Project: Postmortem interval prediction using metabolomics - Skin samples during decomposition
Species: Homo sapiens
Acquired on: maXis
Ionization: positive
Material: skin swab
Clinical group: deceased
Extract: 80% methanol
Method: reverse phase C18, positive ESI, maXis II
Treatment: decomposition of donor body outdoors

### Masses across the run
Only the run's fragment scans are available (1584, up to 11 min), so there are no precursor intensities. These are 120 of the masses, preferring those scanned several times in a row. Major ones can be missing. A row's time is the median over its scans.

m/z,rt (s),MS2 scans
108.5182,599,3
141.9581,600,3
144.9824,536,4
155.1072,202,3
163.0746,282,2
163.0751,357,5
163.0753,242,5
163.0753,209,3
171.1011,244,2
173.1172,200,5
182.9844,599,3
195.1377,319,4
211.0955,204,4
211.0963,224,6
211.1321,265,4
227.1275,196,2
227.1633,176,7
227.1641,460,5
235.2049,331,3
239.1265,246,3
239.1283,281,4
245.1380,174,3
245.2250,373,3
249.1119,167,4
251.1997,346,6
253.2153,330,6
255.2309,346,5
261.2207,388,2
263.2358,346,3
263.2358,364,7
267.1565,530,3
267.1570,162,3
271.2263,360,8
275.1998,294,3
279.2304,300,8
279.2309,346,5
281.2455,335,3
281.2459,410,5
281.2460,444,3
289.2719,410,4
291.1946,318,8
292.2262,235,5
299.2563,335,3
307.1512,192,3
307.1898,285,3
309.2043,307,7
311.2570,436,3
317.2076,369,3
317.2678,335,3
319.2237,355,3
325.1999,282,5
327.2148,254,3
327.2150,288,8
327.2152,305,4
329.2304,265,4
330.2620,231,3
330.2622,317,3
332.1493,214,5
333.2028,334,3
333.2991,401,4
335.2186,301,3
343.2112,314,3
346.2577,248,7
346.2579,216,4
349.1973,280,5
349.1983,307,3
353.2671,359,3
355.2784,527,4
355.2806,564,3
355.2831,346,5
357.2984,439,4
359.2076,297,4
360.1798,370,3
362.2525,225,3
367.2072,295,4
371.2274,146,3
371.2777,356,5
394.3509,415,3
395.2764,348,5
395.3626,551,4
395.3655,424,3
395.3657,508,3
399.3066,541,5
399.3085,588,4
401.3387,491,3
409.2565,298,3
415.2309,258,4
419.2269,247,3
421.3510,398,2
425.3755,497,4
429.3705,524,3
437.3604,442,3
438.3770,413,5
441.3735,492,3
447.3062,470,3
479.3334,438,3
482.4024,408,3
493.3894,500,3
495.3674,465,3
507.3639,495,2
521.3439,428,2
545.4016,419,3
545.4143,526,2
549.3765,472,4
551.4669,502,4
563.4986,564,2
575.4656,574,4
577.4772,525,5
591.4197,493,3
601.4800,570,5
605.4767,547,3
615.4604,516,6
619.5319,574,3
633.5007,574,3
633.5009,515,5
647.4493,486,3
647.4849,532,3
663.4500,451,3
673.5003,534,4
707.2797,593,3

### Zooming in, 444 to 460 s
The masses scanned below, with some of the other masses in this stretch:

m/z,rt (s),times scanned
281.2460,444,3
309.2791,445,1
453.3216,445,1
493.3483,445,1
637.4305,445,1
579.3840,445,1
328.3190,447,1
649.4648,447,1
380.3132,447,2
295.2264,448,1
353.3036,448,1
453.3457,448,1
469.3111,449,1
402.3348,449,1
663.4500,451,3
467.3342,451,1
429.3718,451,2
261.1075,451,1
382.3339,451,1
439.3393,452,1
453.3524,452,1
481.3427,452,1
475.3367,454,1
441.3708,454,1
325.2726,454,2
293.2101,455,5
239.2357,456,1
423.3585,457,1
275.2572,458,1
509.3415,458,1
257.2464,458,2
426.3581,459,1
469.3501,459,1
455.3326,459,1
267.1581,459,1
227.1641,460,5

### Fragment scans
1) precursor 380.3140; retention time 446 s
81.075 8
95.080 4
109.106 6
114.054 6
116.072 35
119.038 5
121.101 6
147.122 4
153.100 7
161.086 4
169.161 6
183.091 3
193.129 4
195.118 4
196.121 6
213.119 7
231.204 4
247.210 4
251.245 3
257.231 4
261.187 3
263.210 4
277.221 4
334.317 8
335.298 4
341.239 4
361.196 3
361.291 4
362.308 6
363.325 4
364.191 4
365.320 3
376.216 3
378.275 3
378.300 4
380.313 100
Best ion formula, uncertain: C23H42NO3+.

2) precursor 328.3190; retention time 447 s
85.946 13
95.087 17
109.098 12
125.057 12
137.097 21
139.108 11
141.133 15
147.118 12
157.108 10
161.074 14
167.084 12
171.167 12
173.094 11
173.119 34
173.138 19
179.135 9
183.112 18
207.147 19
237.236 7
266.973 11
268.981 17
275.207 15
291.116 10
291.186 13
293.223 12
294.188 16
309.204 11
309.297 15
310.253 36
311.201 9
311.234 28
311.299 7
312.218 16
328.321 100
Best ion formula, uncertain: C20H42NO2+. A better scan would help confirm this. Some main peaks are unassigned, so the spectrum may be mixed.

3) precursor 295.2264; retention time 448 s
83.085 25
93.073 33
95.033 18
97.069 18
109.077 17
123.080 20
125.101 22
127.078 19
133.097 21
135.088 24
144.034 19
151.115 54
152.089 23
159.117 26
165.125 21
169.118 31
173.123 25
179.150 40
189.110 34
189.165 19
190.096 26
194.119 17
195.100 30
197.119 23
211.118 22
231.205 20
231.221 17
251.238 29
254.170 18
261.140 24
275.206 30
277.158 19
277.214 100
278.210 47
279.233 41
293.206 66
Mass differences fit CO2 to 251.238. Small ions: 83.085 C6H11+. No formula scored well. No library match.

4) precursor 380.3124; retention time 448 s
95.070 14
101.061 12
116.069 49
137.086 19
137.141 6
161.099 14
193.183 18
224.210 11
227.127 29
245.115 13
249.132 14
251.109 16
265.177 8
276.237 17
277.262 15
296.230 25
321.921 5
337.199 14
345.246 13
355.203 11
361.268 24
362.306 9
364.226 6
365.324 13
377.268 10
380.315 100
Ion formula C23H42NO3+; adduct and structure open. A better scan would help confirm this.

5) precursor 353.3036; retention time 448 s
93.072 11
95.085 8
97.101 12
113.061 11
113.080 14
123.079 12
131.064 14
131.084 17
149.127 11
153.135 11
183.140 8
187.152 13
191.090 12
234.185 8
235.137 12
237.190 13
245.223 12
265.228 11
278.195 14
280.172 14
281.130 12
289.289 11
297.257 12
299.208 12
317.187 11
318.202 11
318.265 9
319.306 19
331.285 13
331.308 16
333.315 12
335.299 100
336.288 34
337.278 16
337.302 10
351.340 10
Mass differences fit CH2O2 + H2O to 289.289. Small ions: 149.127 C6H17N2O2+, 97.101 C7H13+, 93.072 C7H9+. No formula scored well. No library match.

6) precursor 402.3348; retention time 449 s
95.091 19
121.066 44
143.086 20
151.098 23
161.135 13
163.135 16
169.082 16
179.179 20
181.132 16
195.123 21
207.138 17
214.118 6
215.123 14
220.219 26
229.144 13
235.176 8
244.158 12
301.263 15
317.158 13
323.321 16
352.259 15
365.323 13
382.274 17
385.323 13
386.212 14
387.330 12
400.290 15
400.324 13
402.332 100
Formula candidates: C26H44NO2+, score 0.51. If right, neutral C26H43NO2, [M+H]+. If C26H44NO2+: peaks explained: 207.138 C13H19O2+, 179.179 C13H23+, 143.086 C11H11+, 121.066 C8H9O+. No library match.

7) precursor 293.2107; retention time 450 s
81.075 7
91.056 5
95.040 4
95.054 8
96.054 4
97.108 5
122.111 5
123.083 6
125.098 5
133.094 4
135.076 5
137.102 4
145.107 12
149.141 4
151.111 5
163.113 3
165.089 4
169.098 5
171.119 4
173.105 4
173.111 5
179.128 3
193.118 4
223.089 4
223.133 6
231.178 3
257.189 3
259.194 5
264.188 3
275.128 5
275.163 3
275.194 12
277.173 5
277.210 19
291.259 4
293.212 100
Best ion formula, uncertain: C18H29O3+. A better scan would help confirm this.

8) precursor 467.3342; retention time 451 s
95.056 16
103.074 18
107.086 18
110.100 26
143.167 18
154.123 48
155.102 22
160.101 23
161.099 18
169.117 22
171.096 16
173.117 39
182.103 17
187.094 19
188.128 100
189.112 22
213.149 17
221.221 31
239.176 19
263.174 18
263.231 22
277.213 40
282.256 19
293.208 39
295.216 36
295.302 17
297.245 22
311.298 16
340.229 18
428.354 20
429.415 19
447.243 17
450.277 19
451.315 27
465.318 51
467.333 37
No formula scored well. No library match.

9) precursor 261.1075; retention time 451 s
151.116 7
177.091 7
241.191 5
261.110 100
Ion formula C13H18NaO4+; adduct and structure open. Another ion of the same compound would help confirm this.

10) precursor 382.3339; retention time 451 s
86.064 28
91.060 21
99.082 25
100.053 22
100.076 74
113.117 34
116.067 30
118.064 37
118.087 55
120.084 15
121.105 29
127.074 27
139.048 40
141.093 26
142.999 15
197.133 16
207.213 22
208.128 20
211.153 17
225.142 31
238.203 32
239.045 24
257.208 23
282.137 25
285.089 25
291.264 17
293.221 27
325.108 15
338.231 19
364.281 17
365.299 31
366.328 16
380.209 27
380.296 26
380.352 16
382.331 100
Ion formula C23H44NO3+; adduct and structure open. A better scan would help confirm this. Some main peaks are unassigned, so the spectrum may be mixed.

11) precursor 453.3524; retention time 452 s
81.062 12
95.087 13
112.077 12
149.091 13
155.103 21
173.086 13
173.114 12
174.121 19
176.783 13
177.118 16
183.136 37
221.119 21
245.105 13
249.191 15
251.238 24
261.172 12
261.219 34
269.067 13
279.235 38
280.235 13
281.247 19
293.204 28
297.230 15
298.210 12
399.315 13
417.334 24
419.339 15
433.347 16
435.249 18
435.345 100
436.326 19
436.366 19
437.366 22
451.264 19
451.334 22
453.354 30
Mass differences fit NH3 to 436.326, H2O to 435.345, HF to 433.347, 2 H2O to 417.334. Small ions: 95.087 C7H11+. No formula scored well. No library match.

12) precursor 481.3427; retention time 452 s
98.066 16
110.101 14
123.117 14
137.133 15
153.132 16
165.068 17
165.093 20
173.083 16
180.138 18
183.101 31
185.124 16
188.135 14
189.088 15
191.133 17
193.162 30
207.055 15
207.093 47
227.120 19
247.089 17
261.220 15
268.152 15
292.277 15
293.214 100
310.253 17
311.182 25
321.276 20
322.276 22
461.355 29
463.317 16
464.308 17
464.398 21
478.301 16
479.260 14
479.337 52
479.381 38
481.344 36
Best ion formula, uncertain: C30H50KO2+. Another ion of the same compound would help confirm this. Some main peaks are unassigned, so the spectrum may be mixed.

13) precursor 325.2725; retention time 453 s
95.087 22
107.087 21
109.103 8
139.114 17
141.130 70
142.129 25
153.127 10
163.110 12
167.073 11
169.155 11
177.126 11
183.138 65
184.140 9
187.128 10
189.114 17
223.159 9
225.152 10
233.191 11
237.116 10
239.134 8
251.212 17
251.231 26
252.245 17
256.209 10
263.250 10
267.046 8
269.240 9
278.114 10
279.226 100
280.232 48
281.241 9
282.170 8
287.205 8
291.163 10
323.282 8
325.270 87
Small ions: 109.103 C8H13+, 107.087 C8H11+, 95.087 C7H11+. No formula scored well. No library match.

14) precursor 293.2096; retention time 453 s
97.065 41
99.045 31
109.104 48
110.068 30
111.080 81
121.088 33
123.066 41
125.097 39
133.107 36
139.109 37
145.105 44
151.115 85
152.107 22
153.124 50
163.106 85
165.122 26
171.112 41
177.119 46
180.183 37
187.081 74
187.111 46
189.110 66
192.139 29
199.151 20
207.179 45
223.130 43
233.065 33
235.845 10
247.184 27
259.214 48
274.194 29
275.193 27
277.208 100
No formula scored well. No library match.

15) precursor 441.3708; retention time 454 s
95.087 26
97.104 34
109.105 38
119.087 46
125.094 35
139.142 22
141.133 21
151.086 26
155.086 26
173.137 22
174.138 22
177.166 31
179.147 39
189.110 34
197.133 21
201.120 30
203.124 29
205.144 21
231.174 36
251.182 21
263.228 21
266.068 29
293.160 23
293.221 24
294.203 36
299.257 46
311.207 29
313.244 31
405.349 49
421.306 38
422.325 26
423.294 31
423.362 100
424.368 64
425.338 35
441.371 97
Best ion formula, uncertain: C30H49O2+. Some main peaks are unassigned, so the spectrum may be mixed.

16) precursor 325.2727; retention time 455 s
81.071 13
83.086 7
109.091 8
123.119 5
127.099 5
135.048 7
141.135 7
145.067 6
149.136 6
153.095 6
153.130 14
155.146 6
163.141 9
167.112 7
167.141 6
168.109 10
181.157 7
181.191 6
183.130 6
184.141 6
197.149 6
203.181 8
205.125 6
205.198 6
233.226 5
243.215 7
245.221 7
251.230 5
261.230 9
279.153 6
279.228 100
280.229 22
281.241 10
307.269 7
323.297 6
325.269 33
Best ion formula, uncertain: C20H37O3+. A better scan would help confirm this. Some main peaks are unassigned, so the spectrum may be mixed.

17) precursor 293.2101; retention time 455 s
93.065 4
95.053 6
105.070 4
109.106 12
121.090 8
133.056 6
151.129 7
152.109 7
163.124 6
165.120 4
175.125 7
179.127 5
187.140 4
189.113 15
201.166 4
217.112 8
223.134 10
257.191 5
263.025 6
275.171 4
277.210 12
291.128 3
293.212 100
Best ion formula, uncertain: C18H29O3+. A better scan would help confirm this.

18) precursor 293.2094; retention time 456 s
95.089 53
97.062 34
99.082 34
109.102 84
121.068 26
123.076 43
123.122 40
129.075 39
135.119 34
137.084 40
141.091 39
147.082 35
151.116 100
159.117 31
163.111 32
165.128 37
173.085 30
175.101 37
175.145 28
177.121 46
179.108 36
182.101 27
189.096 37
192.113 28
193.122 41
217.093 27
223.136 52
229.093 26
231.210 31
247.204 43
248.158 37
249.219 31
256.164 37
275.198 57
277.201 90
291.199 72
Mass differences fit H2O to 275.198, CO2 to 249.219, CH2O2 to 247.204. Small ions: 109.102 C8H13+. No formula scored well. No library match.

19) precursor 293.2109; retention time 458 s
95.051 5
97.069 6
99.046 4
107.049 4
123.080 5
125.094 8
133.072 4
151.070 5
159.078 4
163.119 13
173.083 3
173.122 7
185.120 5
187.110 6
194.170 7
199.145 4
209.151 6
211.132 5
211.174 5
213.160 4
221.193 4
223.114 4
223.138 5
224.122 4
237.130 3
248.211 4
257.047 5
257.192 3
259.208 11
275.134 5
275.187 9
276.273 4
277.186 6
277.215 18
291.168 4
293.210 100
Best ion formula, uncertain: C18H29O3+. A better scan would help confirm this.

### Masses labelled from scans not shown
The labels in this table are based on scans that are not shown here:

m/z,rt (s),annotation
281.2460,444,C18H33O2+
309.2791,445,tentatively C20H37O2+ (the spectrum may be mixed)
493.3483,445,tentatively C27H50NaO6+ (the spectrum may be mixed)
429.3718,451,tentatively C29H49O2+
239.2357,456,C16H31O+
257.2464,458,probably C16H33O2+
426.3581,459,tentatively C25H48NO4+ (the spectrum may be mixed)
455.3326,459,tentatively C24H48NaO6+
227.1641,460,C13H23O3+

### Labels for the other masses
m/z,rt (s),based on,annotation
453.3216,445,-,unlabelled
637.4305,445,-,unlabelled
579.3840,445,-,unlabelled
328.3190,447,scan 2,tentatively C20H42NO2+ (the spectrum may be mixed)
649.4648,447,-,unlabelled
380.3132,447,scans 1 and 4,tentatively C23H42NO3+
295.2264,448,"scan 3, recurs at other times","unlabelled (perhaps background, or a peak's tail)"
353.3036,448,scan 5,unlabelled
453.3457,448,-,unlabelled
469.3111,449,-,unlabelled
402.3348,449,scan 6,unlabelled
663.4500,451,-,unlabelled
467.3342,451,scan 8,unlabelled
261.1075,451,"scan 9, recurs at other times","probably C13H18NaO4+ (perhaps background, or a peak's tail)"
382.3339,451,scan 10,probably C23H44NO3+ (the spectrum may be mixed)
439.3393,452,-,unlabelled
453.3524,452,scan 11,unlabelled
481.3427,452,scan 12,tentatively C30H50KO2+ (the spectrum may be mixed)
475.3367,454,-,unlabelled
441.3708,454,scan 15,tentatively C30H49O2+ (the spectrum may be mixed)
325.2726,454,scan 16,tentatively C20H37O3+ (the spectrum may be mixed)
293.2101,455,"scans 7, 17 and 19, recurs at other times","tentatively C18H29O3+ (perhaps background, or a peak's tail)"
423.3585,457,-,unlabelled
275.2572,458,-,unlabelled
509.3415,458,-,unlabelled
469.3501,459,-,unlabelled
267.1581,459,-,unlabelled